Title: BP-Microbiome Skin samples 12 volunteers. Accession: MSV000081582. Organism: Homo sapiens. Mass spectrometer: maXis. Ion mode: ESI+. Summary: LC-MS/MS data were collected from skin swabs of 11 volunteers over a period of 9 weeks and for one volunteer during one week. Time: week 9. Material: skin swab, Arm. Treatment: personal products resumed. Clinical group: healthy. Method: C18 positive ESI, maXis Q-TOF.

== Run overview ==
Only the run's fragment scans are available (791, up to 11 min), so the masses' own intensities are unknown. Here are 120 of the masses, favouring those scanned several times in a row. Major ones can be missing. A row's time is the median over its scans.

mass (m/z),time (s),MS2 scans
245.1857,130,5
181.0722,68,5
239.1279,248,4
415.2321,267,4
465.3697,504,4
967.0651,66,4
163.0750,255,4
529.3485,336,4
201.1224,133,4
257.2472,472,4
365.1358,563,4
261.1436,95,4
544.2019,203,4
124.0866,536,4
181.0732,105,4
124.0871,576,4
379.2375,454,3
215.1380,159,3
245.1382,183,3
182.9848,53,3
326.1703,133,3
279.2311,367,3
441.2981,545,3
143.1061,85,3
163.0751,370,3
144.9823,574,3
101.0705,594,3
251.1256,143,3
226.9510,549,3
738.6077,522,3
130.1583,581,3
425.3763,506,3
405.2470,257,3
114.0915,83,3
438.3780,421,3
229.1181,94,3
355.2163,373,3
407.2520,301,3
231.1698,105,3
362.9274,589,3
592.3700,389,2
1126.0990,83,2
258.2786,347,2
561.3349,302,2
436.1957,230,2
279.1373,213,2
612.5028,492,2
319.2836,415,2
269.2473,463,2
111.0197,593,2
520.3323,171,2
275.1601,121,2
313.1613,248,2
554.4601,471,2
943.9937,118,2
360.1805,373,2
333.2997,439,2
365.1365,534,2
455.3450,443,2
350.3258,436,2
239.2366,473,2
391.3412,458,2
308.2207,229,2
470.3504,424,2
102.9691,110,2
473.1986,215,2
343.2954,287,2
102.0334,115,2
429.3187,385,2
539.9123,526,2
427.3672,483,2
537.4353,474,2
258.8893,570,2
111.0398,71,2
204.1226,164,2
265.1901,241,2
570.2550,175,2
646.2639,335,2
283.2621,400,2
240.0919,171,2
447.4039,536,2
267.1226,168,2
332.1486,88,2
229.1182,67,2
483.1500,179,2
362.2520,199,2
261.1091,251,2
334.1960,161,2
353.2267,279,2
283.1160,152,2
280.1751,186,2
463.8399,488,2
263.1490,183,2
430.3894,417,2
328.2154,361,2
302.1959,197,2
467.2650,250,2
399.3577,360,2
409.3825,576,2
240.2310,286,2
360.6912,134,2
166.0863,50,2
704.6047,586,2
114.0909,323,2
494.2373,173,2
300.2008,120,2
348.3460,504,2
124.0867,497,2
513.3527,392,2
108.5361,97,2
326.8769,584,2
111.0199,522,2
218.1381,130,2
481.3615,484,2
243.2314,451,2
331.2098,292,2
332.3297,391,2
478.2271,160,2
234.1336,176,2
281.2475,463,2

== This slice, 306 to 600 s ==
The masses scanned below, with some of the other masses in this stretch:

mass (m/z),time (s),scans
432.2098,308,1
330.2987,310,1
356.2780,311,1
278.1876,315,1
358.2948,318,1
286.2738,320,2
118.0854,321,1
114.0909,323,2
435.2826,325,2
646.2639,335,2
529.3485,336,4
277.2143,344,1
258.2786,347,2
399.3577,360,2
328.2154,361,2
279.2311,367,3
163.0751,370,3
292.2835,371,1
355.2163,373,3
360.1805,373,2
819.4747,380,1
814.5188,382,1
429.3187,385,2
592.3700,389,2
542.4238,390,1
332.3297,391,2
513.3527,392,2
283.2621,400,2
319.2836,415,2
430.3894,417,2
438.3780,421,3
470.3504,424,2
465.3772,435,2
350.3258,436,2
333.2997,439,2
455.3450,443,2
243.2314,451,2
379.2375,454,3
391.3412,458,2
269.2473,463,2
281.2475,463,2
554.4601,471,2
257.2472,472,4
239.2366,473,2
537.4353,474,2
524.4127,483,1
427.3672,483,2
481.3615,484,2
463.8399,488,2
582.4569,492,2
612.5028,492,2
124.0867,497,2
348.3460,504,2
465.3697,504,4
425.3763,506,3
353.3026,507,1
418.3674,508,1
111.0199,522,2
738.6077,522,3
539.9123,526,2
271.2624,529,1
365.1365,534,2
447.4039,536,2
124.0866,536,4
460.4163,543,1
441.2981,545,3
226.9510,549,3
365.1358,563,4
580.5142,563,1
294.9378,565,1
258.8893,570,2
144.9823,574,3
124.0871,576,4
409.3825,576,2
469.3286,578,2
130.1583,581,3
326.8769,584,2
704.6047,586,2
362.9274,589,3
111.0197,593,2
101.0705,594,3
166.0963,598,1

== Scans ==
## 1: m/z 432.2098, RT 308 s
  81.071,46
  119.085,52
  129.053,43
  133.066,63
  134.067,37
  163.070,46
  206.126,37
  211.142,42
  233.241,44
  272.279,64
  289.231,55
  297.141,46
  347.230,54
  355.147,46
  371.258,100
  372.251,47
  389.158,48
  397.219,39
Best ion formula, uncertain: C24H31O7+. The selected precursor is its M+1 isotope peak.

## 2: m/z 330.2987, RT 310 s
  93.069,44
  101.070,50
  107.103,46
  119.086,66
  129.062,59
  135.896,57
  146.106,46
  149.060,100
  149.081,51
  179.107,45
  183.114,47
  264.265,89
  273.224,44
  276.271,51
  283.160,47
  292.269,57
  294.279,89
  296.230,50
Best ion formula, uncertain: C19H40NO3+. A better scan would help confirm this. Some main peaks are unassigned, so the spectrum may be mixed.

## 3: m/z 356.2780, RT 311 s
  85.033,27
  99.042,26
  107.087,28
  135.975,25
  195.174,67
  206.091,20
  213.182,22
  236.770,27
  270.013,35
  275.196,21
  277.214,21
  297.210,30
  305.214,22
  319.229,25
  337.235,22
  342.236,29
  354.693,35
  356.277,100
Best ion formula, uncertain: C20H38NO4+. A better scan would help confirm this. Some main peaks are unassigned, so the spectrum may be mixed.

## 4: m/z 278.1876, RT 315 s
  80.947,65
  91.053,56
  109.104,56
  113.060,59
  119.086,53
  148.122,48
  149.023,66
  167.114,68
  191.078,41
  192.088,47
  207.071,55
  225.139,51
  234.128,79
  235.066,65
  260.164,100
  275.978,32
Best ion formula, uncertain: C20H24N+. A better scan would help confirm this. Some main peaks are unassigned, so the spectrum may be mixed.

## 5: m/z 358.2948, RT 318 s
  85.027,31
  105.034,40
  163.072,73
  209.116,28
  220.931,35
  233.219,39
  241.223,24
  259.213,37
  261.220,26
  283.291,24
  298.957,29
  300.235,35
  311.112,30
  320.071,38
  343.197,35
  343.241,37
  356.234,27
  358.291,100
Best ion formula, uncertain: C20H40NO4+. A better scan would help confirm this. Some main peaks are unassigned, so the spectrum may be mixed.

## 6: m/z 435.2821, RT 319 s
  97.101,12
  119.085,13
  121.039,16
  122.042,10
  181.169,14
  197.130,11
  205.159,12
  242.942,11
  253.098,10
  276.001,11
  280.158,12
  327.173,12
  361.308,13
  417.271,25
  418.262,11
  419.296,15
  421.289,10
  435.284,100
Best ion formula, uncertain: C24H39N2O5+. A better scan would help confirm this.

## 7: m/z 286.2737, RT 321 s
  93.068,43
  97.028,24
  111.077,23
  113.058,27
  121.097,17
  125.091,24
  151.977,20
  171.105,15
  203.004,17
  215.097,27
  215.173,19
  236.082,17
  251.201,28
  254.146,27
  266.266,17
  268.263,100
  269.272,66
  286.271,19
C17H36NO2+; most likely C17H35NO2 as [M+H]+. No structure assigned. Some main peaks are unassigned, so the spectrum may be mixed.

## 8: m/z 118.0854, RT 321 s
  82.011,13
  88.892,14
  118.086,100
The ion is C5H12NO2+. A better scan would help confirm this.

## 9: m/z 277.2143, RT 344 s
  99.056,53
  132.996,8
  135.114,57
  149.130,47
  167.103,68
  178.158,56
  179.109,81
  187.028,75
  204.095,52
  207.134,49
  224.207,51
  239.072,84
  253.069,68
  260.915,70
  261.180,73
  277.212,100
Best ion formula, uncertain: C16H30NaO2+. This ion alone may not settle the call. Some main peaks are unassigned, so the spectrum may be mixed.

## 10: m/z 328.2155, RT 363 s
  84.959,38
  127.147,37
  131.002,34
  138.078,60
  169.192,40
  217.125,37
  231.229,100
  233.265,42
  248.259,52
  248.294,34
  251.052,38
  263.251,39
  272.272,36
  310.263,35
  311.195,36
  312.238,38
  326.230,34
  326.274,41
Precursor loses SO3 to 248.259. Small ions: 127.147 C9H19+. No confident formula. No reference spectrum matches.

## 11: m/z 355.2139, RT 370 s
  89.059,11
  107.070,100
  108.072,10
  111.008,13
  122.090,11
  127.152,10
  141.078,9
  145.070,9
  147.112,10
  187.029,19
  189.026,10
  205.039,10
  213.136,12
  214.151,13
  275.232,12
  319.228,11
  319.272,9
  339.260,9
Likely 2-(2-dodecoxyethoxy)ethyl hydrogen sulfate, CCCCCCCCCCCCOCCOCCOS(=O)(=O)O or a close isomer (C16H34O6S, [M+H]+). Class: Organic sulfuric acids and derivatives. A better scan would help confirm this.
Peak formulas, by exact mass:
m/z 89.059 C4H9O2+
m/z 107.070 C4H11O3+
m/z 111.008 C5H3O3+
m/z 187.029 C4H11O6S+

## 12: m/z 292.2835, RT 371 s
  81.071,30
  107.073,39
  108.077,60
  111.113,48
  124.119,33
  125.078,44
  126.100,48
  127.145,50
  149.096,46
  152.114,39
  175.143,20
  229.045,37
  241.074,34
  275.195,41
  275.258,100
Precursor loses NH3 to 275.258. Small ions: 81.071 C6H9+. No confident formula. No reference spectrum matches.

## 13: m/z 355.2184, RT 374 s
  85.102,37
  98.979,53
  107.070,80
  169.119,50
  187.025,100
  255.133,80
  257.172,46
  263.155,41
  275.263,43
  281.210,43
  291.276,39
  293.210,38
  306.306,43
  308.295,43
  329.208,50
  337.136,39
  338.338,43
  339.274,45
Best ion formula, uncertain: C16H35O6S+. A better scan would help confirm this. Some main peaks are unassigned, so the spectrum may be mixed.

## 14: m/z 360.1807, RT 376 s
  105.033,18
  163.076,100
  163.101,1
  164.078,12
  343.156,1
Tentatively Di(propylene glycol) dibenzoate, CC(COCC(C)OC(=O)c1ccccc1)OC(=O)c1ccccc1 (C20H22O5, [M+NH4]+). Class: Benzene and substituted derivatives.
Peak formulas, by exact mass:
m/z 105.033 C7H5O+
m/z 163.076 C10H11O2+
Chance of each structure for C20H22O5 [M+NH4]+:
Di(propylene glycol) dibenzoate, CC(COCC(C)OC(=O)c1ccccc1)OC(=O)c1ccccc1 (0.63)
2-(2-benzoyloxypropoxy)propyl benzoate, CC(COC(=O)c1ccccc1)OCC(C)OC(=O)c1ccccc1 (0.14)
2-(1-benzoyloxypropan-2-yloxy)propyl benzoate, CC(COC(=O)c1ccccc1)OC(C)COC(=O)c1ccccc1 (0.06)
3-(3-benzoyloxypropoxy)propyl benzoate, O=C(OCCCOCCCOC(=O)c1ccccc1)c1ccccc1 (0.04)
other (0.13)

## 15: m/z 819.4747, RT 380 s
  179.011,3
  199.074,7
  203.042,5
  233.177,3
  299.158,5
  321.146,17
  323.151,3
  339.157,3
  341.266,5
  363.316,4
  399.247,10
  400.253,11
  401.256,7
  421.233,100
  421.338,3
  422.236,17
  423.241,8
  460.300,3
Likely Tri(butoxyethyl)phosphate, CCCCOCCOP(=O)(OCCOCCCC)OCCOCCCC or a close isomer (C18H39O7P, [2M+Na]+). This ion alone may not settle the call.

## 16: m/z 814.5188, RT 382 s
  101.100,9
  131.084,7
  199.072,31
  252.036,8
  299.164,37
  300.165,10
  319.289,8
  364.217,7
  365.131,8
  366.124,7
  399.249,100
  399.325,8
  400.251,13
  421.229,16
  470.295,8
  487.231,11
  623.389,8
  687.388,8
Appears at about the same time as scan 15, and the two masses fit one molecule, C18H39O7P, as [2M+Na]+ there and [2M+NH4]+ here. [2M+NH4]+ of C18H39O7P, probably Tri(butoxyethyl)phosphate, CCCCOCCOP(=O)(OCCOCCCC)OCCOCCCC. Class: Organic phosphoric acids and derivatives. This ion alone may not settle the call.
Peak formulas, by exact mass:
m/z 131.084 C10H11+
m/z 199.072 C6H16O5P+
m/z 252.036 C7H10NO9+
m/z 299.164 C19H23O3+
m/z 399.325 C27H43O2+
m/z 470.295 C21H44NO10+
m/z 687.388 C28H65O14P2+

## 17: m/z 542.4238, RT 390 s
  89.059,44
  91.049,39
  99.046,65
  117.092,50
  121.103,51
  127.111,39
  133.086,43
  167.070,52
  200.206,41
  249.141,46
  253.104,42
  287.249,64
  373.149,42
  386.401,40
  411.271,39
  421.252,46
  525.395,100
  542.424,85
Best ion formula, uncertain: C27H60NO9+. The call may need more than this one scan. Some main peaks are unassigned, so the spectrum may be mixed.

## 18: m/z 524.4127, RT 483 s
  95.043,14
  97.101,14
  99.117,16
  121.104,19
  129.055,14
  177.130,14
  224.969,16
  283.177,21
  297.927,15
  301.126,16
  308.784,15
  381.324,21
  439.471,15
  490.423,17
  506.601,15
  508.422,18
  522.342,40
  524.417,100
Precursor loses H2S to 490.423. Small ions: 99.117 C7H15+, 97.101 C7H13+. No confident formula. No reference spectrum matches.

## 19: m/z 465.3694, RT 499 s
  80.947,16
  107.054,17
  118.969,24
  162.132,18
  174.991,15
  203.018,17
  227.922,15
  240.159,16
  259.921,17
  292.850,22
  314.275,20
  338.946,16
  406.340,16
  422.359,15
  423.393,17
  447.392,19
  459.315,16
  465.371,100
Best ion formula, uncertain: C30H50NaO2+. This ion alone may not settle the call. Some main peaks are unassigned, so the spectrum may be mixed.

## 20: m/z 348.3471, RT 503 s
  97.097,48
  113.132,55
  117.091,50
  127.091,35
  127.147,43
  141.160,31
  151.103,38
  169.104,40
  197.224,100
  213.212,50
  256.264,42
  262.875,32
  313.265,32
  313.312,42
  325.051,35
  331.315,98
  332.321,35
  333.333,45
The ion is C20H46NO3+. A better scan would help confirm this. Some main peaks are unassigned, so the spectrum may be mixed.

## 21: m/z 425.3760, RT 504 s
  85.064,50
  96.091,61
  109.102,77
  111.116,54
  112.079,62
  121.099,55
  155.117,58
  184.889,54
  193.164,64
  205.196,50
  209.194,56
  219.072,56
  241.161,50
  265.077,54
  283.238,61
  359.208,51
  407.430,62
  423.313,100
Best ion formula, uncertain: C30H49O+. A better scan would help confirm this. Some main peaks are unassigned, so the spectrum may be mixed.

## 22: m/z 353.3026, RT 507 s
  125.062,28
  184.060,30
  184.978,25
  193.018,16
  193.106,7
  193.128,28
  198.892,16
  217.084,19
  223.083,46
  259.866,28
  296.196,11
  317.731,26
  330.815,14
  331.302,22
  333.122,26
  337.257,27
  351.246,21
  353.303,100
Best ion formula, uncertain: C20H42NaO3+. This ion alone may not settle the call. Some main peaks are unassigned, so the spectrum may be mixed.

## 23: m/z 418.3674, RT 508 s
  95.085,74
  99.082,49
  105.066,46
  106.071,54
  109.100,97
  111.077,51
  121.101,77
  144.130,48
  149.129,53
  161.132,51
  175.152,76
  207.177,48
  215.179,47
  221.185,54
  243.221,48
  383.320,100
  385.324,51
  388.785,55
Best ion formula, uncertain: C27H48NO2+. Some main peaks are unassigned, so the spectrum may be mixed.

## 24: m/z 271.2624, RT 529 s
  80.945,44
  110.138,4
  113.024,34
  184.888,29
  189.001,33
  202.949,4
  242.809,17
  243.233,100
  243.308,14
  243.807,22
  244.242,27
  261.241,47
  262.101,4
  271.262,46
Best ion formula, uncertain: C17H35O2+. A better scan would help confirm this.

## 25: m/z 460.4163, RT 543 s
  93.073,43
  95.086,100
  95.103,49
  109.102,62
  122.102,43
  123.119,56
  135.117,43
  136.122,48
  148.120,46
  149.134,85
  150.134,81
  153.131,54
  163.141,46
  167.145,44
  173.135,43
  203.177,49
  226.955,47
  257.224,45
Best ion formula, uncertain: C30H54NO2+. Some main peaks are unassigned, so the spectrum may be mixed.

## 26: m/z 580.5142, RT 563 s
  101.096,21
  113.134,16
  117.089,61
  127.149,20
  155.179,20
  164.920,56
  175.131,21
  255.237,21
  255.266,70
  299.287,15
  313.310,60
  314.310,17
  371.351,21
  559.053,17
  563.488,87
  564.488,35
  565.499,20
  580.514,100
The ion is C32H70NO7+. A better scan would help confirm this.

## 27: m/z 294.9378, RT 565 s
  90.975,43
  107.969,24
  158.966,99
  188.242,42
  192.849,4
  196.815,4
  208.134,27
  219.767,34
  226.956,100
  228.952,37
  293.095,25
Likely salt cluster ion.

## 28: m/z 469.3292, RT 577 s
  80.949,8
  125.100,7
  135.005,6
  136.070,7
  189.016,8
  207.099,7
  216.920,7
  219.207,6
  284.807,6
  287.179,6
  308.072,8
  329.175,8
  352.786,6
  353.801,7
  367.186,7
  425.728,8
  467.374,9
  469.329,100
The ion is C28H46NaO4+. This ion alone may not settle the call.

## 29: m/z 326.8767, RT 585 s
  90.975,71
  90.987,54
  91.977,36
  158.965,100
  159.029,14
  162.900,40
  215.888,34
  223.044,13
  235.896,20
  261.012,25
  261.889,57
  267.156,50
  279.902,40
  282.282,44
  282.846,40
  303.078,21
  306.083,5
Likely inorganic or metal-containing ion. A better scan would help confirm this.

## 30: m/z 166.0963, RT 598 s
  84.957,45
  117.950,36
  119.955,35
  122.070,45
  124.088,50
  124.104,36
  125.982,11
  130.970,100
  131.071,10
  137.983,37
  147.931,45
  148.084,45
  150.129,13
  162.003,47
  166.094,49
Best ion formula, uncertain: C8H12N3O+. A better scan would help confirm this. Some main peaks are unassigned, so the spectrum may be mixed.

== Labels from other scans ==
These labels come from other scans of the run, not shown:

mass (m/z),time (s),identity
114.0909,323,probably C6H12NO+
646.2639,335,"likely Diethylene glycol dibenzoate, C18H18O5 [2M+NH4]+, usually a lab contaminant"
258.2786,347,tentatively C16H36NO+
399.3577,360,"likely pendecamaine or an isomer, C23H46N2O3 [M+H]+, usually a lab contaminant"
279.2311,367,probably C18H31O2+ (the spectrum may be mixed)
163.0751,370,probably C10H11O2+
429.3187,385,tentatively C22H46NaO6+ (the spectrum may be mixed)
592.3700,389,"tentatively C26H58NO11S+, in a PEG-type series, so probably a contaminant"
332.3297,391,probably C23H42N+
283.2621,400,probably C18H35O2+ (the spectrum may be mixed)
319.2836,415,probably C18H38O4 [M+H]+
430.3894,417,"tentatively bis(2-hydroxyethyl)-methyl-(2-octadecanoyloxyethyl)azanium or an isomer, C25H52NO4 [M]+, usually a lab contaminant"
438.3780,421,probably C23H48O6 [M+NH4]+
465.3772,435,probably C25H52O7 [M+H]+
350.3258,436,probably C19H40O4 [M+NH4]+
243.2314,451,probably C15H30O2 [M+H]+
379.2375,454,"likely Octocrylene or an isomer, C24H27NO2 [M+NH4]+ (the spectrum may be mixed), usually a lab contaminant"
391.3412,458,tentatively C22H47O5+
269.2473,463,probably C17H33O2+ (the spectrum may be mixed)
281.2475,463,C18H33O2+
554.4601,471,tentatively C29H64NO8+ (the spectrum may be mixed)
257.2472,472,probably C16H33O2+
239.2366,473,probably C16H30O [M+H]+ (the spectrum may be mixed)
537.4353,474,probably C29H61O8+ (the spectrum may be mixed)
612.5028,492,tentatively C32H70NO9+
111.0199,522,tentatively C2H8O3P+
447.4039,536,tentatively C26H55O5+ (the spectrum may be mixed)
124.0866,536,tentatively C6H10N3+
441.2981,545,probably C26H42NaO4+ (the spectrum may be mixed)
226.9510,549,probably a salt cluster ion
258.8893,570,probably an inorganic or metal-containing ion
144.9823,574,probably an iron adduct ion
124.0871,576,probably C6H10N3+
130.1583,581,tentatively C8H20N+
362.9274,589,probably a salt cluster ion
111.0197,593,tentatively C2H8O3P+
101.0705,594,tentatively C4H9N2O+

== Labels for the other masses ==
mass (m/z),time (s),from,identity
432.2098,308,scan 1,perhaps an isotope peak of C24H31O7+
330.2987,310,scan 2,tentatively C19H40NO3+ (the spectrum may be mixed)
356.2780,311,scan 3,tentatively C20H38NO4+ (the spectrum may be mixed)
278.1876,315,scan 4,tentatively C20H24N+ (the spectrum may be mixed)
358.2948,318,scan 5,tentatively C20H40NO4+ (the spectrum may be mixed)
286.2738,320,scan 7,probably C17H35NO2 [M+H]+ (the spectrum may be mixed)
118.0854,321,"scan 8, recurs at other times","probably C5H12NO2+ (perhaps background, or a peak's tail)"
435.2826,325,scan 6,tentatively C24H39N2O5+
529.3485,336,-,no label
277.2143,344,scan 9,tentatively C16H30NaO2+ (the spectrum may be mixed)
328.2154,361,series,"likely an ethoxylated polymer, one of a series 44.026 Da apart in neutral mass"
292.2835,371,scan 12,no label
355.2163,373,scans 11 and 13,"likely 2-(2-dodecoxyethoxy)ethyl hydrogen sulfate or an isomer, C16H34O6S [M+H]+, usually a lab contaminant"
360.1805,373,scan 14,"tentatively Di(propylene glycol) dibenzoate, C20H22O5 [M+NH4]+, usually a lab contaminant"
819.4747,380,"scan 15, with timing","probably [2M+Na]+ of the molecule that gives 814.5188 (likely Tri(butoxyethyl)phosphate), usually a lab contaminant"
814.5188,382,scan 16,"likely Tri(butoxyethyl)phosphate, C18H39O7P [2M+NH4]+, usually a lab contaminant"
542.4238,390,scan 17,tentatively C27H60NO9+ (the spectrum may be mixed)
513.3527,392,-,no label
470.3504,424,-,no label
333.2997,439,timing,probably [M+H]+ of the molecule that gives 350.3258 (C19H40O4)
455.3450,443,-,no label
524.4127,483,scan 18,no label
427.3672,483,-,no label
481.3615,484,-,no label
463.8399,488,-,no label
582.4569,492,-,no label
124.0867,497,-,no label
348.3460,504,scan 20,probably C20H46NO3+ (the spectrum may be mixed)
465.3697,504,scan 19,tentatively C30H50NaO2+ (the spectrum may be mixed)
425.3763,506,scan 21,tentatively C30H49O+ (the spectrum may be mixed)
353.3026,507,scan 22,tentatively C20H42NaO3+ (the spectrum may be mixed)
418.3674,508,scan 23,tentatively C27H48NO2+ (the spectrum may be mixed)
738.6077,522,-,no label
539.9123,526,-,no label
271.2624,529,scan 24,tentatively C17H35O2+
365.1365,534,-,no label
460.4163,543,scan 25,tentatively C30H54NO2+ (the spectrum may be mixed)
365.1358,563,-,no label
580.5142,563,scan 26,probably C32H70NO7+
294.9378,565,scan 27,probably a salt cluster ion
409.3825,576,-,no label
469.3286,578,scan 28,probably C28H46NaO4+
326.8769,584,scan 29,probably an inorganic or metal-containing ion
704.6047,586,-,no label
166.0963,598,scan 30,tentatively C8H12N3O+ (the spectrum may be mixed)

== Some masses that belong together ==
- At 382 s, 2 masses probably come from one molecule, likely Tri(butoxyethyl)phosphate (C18H39O7P), usually a lab contaminant: 814.5188 [2M+NH4]+ and 819.4747 [2M+Na]+.
- At 436 s, 2 masses probably come from one molecule, C19H40O4: 350.3258 [M+NH4]+ and 333.2997 [M+H]+.